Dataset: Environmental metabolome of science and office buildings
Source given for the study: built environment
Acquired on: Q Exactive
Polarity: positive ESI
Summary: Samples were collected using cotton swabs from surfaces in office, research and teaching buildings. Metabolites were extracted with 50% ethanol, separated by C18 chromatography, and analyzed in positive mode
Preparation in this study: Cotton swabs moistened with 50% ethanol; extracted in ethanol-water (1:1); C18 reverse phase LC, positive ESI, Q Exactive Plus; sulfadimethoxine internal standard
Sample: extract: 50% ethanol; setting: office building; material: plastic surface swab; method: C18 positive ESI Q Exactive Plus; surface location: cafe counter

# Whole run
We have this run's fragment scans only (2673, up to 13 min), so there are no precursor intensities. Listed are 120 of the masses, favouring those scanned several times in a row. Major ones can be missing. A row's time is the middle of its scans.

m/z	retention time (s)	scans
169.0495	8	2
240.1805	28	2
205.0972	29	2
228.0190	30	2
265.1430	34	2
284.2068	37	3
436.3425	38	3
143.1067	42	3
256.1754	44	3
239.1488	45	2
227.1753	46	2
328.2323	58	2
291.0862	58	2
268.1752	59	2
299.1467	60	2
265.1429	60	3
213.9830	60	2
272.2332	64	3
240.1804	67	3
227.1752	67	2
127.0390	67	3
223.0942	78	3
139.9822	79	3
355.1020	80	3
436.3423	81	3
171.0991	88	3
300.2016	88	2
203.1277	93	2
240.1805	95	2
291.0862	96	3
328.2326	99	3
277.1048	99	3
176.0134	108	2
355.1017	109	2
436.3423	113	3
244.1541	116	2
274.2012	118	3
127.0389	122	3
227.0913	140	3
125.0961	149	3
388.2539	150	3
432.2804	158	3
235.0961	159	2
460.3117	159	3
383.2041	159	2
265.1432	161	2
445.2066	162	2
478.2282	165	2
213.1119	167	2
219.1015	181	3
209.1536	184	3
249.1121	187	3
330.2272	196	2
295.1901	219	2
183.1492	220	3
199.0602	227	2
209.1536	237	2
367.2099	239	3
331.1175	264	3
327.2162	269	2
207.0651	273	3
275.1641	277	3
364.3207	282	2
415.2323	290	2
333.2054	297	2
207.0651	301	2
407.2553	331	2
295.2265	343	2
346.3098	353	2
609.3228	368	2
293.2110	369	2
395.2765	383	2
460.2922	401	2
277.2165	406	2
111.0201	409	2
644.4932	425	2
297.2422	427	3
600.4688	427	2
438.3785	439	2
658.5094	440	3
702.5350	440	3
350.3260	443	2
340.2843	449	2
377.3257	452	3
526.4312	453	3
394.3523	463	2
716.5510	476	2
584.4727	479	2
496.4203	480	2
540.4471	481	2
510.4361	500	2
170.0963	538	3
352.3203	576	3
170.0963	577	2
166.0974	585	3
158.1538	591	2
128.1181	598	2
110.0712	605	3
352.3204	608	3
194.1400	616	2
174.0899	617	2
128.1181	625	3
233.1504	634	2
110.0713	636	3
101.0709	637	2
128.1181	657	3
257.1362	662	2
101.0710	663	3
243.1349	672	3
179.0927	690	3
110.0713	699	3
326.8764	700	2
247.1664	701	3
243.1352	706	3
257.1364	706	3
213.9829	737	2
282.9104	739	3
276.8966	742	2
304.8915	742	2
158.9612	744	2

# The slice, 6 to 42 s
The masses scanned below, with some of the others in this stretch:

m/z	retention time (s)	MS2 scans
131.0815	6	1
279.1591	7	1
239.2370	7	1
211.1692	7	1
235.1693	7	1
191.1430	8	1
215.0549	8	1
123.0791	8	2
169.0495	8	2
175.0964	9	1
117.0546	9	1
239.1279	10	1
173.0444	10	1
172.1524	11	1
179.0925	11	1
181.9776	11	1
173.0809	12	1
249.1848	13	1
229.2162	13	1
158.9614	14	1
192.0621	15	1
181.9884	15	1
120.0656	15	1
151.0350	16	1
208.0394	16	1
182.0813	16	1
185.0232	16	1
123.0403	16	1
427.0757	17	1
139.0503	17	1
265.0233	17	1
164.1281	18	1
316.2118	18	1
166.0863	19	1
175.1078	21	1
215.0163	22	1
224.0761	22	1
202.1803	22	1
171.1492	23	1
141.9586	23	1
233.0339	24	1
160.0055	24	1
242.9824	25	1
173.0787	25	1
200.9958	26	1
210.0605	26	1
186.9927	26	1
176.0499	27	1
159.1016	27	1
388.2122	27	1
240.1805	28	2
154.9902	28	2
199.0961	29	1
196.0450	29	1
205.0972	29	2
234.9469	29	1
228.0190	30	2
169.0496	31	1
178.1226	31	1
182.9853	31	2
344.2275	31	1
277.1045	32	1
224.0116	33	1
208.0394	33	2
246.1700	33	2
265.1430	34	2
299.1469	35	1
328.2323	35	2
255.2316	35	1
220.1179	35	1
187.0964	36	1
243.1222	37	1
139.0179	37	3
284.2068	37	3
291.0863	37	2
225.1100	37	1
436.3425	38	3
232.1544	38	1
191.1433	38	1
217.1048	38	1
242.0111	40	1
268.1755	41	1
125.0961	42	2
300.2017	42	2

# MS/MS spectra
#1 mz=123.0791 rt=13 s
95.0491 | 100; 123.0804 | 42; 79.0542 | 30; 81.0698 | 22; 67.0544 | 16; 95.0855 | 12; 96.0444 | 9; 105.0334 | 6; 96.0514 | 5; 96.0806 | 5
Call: Ion C8H11O+, likely [M+H]+ of C8H10O; structure open.
Assigned peaks: 67.0544 C5H7+ (C3H4O lost); 79.0542 C6H7+ (C2H4O lost); 81.0698 C6H9+ (C2H2O lost); 95.0491 C6H7O+ (C2H4 lost); 95.0855 C7H11+ (CO lost); 123.0804 C8H11O+ (precursor)

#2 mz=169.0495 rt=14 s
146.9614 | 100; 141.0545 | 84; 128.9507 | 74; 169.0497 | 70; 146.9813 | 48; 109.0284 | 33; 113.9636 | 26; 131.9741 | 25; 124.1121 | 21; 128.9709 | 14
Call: Ion C8H9O4+, likely [M+H]+ of C8H8O4; structure open. Much of the strong signal is not assigned to this ion.

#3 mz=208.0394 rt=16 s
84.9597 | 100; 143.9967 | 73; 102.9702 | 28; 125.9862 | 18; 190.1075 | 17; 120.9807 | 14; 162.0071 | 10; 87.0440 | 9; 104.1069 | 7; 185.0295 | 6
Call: Likely calcium adduct ion: CaC7H10N3O2+.

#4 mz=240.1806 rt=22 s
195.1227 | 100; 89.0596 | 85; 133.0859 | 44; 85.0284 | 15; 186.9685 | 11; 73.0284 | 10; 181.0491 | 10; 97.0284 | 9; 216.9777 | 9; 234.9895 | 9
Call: [M+NH4]+ of C10H22O5; best candidate, uncertain: 3,6,9,12-Tetraoxatetradecan-1-ol, CCOCCOCCOCCOCCO. Likely class: Organooxygen compounds.
Structure candidates for C10H22O5 [M+NH4]+, most likely first: 0.67 3,6,9,12-Tetraoxatetradecan-1-ol, CCOCCOCCOCCOCCO; 0.33 other
Assigned peaks: 73.0284 C3H5O2+; 85.0284 C4H5O2+; 89.0596 C4H9O2+; 97.0284 C5H5O2+; 195.1227 C8H19O5+ (C2H7N lost)

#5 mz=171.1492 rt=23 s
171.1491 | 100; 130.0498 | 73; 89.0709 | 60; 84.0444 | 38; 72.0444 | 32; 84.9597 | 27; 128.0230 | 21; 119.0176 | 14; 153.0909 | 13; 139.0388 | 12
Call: Best ion formula, uncertain: C9H19N2O+.

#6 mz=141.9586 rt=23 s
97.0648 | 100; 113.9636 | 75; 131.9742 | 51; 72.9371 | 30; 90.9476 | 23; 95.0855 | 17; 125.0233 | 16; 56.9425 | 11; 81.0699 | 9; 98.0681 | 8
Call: Likely iron adduct ion: FeC3H4NO2+.

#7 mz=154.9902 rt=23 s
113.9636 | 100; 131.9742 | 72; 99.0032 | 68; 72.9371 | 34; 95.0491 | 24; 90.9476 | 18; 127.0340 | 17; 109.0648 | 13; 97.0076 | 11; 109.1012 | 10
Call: Likely iron adduct ion: FeC4H7N2O+.

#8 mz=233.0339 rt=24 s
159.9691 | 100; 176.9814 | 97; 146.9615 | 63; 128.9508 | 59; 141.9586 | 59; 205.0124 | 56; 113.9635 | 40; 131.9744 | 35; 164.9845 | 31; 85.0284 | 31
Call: Reads as inorganic or metal-containing ion.

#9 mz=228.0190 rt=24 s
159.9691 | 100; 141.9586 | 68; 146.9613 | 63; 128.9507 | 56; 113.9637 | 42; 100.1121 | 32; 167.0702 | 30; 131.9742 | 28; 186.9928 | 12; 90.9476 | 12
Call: Likely iron adduct ion: FeC7H12N2O3+.

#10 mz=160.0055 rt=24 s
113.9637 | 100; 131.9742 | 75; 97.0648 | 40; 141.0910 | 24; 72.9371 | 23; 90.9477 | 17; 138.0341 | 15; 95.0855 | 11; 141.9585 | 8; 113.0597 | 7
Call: Losses from the precursor: C2H4 to 131.9742, C2H6O to 113.9637. No confident formula. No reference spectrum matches.

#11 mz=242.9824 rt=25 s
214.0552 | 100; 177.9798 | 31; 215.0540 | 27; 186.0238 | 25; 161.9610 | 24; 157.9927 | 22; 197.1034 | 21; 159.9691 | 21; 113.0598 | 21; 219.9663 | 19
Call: Reads as inorganic or metal-containing ion. This scan alone may not settle the call.

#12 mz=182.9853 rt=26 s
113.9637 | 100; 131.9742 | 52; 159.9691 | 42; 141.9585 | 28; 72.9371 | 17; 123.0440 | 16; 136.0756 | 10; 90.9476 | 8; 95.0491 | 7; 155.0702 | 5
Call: Reads as inorganic or metal-containing ion.

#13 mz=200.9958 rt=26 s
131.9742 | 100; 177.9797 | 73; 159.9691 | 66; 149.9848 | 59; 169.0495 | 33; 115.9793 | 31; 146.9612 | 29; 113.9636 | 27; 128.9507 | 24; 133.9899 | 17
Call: Reads as inorganic or metal-containing ion.

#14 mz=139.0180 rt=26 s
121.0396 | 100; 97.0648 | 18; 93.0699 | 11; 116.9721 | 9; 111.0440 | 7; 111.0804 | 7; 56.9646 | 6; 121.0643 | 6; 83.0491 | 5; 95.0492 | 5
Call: No confident formula. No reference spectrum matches.

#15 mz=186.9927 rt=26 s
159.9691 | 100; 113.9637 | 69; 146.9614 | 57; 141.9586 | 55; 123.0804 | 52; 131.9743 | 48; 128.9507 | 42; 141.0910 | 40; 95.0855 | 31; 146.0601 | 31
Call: Reads as inorganic or metal-containing ion.

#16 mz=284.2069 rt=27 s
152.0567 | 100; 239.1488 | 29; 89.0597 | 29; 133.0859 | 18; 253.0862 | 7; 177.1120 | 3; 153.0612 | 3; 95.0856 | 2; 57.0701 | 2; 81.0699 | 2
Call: Best ion formula, uncertain: C12H30NO6+.

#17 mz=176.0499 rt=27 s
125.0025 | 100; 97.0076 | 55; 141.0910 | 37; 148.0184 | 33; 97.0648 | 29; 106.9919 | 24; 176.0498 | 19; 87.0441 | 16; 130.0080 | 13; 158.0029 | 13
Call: Losses from the precursor: C2H4 to 148.0184, C2H6O to 130.0080. Low-mass fragments fit 97.0648 C6H9O+, 87.0441 C4H7O2+. No confident formula. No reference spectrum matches.

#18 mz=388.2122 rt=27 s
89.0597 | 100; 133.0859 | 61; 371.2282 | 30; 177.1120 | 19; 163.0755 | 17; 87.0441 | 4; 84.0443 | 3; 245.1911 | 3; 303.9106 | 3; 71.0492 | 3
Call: Best ion formula, uncertain: C22H30NO5+.
Assigned peaks: 87.0441 C4H7O2+; 163.0755 C10H11O2+

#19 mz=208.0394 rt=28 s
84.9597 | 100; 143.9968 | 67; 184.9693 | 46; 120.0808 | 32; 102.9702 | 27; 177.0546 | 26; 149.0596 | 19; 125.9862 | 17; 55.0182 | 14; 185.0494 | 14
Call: Likely calcium adduct ion: CaC7H10N3O2+. This scan alone may not settle the call.

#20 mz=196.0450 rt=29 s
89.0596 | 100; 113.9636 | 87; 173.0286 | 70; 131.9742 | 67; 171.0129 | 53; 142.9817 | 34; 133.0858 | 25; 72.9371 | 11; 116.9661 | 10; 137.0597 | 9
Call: No confident formula. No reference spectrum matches.

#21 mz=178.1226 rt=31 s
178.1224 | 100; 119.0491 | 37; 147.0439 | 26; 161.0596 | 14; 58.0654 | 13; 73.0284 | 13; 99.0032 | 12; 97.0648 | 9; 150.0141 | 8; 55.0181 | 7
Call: The ion is C11H16NO+.

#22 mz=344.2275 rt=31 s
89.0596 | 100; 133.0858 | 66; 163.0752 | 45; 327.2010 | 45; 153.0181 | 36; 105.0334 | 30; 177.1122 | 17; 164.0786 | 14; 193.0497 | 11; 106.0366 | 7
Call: Likely heptaethylene glycol, OCCOCCOCCOCCOCCOCCOCCO (C14H30O8, [M+NH4]+). Likely class: Organooxygen compounds.
Structure candidates for C14H30O8 [M+NH4]+, most likely first: 0.85 heptaethylene glycol, OCCOCCOCCOCCOCCOCCOCCO; 0.15 other
Assigned peaks: 89.0596 C4H9O2+ (*CCOCCO); 105.0334 C7H5O+; 133.0858 C6H13O3+ (*CCOCCOCCO); 163.0752 C10H11O2+; 177.1122 C8H17O4+ (*CCOCCOCCOCCO); 327.2010 C14H31O8+ (NH3 lost)

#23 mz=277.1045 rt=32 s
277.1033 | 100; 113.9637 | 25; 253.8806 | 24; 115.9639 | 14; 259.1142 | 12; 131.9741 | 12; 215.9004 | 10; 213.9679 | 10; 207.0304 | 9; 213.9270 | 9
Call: No confident formula. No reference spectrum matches.

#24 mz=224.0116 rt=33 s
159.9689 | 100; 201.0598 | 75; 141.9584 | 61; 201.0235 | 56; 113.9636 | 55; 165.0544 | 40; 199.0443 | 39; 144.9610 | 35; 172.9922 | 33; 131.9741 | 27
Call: Likely iron adduct ion: FeC7H10N3O2+. This scan alone may not settle the call.

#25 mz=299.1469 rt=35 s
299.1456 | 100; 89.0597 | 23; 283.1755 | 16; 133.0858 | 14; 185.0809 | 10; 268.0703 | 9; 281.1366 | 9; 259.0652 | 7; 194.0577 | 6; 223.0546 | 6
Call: Best ion formula, uncertain: C13H24NaO6+. This scan alone may not settle the call.
Assigned peaks: 89.0597 C4H9O2+; 133.0858 C6H13O3+; 185.0809 C9H13O4+; 281.1366 C13H22NaO5+ (H2O lost); 299.1456 C13H24NaO6+ (precursor)

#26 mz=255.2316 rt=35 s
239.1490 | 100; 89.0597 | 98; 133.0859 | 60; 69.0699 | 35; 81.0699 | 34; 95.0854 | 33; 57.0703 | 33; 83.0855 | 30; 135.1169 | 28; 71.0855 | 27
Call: The ion is C16H31O2+.
Assigned peaks: 57.0703 C4H9+; 69.0699 C5H9+; 71.0855 C5H11+; 81.0699 C6H9+; 83.0855 C6H11+; 95.0854 C7H11+; 135.1169 C10H15+

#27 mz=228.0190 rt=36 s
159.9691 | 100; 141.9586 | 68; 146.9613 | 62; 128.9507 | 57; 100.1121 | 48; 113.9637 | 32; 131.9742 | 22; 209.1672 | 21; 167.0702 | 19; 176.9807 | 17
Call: Likely iron adduct ion: FeC7H12N2O3+.

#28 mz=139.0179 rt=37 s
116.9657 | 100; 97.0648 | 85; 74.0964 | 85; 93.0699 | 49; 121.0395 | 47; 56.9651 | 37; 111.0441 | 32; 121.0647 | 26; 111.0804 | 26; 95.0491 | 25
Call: No confident formula. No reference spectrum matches.

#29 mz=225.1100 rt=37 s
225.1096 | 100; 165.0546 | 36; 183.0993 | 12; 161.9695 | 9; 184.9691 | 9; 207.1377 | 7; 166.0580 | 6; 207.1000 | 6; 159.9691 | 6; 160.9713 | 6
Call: Best ion formula, uncertain: C10H18NaO4+. This scan alone may not settle the call.

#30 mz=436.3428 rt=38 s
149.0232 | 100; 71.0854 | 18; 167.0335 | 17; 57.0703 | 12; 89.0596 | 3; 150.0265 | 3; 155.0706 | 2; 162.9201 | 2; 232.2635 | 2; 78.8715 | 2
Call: Ion C26H46NO4+, likely [M+NH4]+ of C26H42O4; structure open. Likely class: Benzene and substituted derivatives.
Structure candidates for C26H42O4 [M+NH4]+, most likely first: 0.11 Dinonyl phthalate, CCCCCCCCCOC(=O)c1ccccc1C(=O)OCCCCCCCCC; 0.05 Octyl decyl phthalate, CCCCCCCCCCOC(=O)c1ccccc1C(=O)OCCCCCCCC; 0.04 1-O-heptyl 2-O-undecyl benzene-1,2-dicarboxylate, CCCCCCCCCCCOC(=O)c1ccccc1C(=O)OCCCCCCC; 0.03 bis(2-ethylheptyl) benzene-1,2-dicarboxylate, CCCCCC(CC)COC(=O)c1ccccc1C(=O)OCC(CC)CCCCC; 0.77 other
Assigned peaks: 57.0703 C4H9+; 71.0854 C5H11+; 149.0232 C8H5O3+; 167.0335 C8H7O4+

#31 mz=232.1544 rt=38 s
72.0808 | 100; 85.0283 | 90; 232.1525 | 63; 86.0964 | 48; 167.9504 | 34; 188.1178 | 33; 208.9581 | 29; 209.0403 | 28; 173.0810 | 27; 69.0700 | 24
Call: Losses from the precursor: C3H9N to 173.0810, C6H10O4 to 86.0964. Formula candidates: C11H22NO4+ 0.79. The first would be C11H21NO4 as [M+H]+. If C11H22NO4+: assigned ions: 173.0810 C8H13O4+, 86.0964 C5H12N+, 85.0283 C4H5O2+, 72.0808 C4H10N+, 69.0700 C5H9+. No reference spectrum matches.

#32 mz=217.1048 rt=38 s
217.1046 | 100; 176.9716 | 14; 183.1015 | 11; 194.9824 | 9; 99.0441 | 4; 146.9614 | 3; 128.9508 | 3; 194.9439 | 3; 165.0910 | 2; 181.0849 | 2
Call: Best ion formula, uncertain: C8H18NaO5+. Another ion of the same compound would help confirm this.

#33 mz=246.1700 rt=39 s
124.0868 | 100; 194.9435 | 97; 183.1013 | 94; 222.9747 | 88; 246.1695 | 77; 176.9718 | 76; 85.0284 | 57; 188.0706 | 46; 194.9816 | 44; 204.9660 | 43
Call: Best ion formula, uncertain: C12H24NO4+. This scan alone may not settle the call.

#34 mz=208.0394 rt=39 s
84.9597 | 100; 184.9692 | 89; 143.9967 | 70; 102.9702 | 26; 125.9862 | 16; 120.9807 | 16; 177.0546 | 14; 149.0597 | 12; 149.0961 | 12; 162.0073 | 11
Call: No confident formula. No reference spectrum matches.

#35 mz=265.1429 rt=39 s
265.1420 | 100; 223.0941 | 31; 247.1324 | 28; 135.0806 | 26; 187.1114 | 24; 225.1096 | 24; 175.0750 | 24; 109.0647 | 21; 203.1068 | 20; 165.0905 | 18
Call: Ion C15H21O4+, likely [M+H]+ of C15H20O4; structure open.
Assigned peaks: 109.0647 C7H9O+; 135.0806 C9H11O+; 165.0905 C10H13O2+; 175.0750 C11H11O2+ (C4H10O2 lost); 187.1114 C13H15O+ (C2H6O3 lost); 203.1068 C13H15O2+ (C2H6O2 lost); 247.1324 C15H19O3+ (H2O lost); 265.1420 C15H21O4+ (precursor)

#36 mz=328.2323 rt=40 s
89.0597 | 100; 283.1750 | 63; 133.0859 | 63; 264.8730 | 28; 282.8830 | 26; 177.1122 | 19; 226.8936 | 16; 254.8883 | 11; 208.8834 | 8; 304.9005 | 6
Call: Best ion formula, uncertain: C14H34NO7+.
Structure candidates for C14H30O7 [M+NH4]+, most likely first: 0.28 CCOCCOCCOCCOCCOCCOCCO; 0.07 CCC(O)COCCOCCOCCOCCOCCO; 0.65 other
Assigned peaks: 89.0597 C4H9O2+; 133.0859 C6H13O3+; 177.1122 C8H17O4+; 283.1750 C12H27O7+ (C2H7N lost)

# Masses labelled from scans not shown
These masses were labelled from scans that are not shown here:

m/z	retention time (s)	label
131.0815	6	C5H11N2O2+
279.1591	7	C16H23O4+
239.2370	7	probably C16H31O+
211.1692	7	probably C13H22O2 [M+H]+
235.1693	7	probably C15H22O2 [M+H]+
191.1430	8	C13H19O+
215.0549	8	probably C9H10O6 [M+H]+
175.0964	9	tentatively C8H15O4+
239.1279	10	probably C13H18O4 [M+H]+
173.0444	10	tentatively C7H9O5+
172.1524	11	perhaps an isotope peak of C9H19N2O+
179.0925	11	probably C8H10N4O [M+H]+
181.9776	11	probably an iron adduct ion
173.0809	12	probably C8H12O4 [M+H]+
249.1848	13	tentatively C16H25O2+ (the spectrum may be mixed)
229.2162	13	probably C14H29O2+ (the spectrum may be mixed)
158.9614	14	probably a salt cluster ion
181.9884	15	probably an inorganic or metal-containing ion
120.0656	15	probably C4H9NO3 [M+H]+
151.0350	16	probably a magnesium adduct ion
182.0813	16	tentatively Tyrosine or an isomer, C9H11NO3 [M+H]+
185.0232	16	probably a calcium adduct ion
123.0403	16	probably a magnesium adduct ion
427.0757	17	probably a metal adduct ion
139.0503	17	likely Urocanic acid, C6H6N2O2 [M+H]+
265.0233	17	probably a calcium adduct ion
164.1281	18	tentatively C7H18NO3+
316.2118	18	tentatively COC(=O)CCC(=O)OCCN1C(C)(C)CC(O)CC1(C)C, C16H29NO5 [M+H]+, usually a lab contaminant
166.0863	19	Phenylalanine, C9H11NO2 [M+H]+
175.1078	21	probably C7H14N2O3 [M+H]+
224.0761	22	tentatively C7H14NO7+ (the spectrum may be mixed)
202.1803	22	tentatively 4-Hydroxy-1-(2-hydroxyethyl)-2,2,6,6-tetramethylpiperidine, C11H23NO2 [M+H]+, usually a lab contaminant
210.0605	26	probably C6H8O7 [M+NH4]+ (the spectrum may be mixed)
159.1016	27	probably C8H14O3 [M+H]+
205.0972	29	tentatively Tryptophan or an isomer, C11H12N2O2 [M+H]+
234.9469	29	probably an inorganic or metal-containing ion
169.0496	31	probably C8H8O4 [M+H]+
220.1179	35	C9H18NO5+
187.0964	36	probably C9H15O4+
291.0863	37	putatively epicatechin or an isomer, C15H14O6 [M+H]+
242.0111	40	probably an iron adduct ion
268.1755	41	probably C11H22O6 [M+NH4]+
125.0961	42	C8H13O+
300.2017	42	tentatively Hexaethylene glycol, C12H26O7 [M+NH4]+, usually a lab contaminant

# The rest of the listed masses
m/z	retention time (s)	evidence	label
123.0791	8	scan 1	probably C8H10O [M+H]+
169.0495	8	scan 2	probably C8H8O4 [M+H]+ (the spectrum may be mixed)
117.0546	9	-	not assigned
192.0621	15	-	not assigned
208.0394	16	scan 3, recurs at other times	probably a calcium adduct ion (perhaps background, or a peak's tail)
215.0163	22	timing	probably [M+Na]+ of the molecule that gives 210.0605 (C6H8O7)
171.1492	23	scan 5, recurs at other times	tentatively C9H19N2O+ (perhaps background, or a peak's tail)
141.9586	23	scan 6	probably an iron adduct ion
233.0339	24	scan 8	probably an inorganic or metal-containing ion
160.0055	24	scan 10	not assigned
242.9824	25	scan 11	probably an inorganic or metal-containing ion
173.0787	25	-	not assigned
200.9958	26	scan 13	probably an inorganic or metal-containing ion
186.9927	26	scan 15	probably an inorganic or metal-containing ion
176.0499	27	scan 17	not assigned
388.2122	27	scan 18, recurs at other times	tentatively C22H30NO5+ (perhaps background, or a peak's tail)
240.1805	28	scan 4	tentatively 3,6,9,12-Tetraoxatetradecan-1-ol, C10H22O5 [M+NH4]+, usually a lab contaminant
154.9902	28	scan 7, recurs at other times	probably an iron adduct ion (perhaps background, or a peak's tail)
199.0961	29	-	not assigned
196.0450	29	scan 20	not assigned
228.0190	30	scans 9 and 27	probably an iron adduct ion
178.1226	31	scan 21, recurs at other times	probably C11H16NO+ (perhaps background, or a peak's tail)
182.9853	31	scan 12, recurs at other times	probably an inorganic or metal-containing ion (perhaps background, or a peak's tail)
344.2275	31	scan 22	likely heptaethylene glycol, C14H30O8 [M+NH4]+, usually a lab contaminant
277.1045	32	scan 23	not assigned
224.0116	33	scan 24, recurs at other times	probably an iron adduct ion (perhaps background, or a peak's tail)
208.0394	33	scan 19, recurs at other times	probably a calcium adduct ion (perhaps background, or a peak's tail)
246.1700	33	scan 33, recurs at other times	tentatively C12H24NO4+ (perhaps background, or a peak's tail)
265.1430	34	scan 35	probably C15H20O4 [M+H]+
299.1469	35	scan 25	tentatively C13H24NaO6+
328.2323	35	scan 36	tentatively C14H34NO7+
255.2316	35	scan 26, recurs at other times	C16H31O2+ (perhaps background, or a peak's tail)
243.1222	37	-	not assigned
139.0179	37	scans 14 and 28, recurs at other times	not assigned (perhaps background, or a peak's tail)
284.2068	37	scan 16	tentatively C12H30NO6+
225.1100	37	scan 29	tentatively C10H18NaO4+
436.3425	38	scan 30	probably C26H42O4 [M+NH4]+
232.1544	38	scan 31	not assigned
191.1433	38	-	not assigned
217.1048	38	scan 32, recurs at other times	tentatively C8H18NaO5+ (perhaps background, or a peak's tail)

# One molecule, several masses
- At 26 s, 2 masses probably come from one molecule, C6H8O7: 210.0605 [M+NH4]+ and 215.0163 [M+Na]+.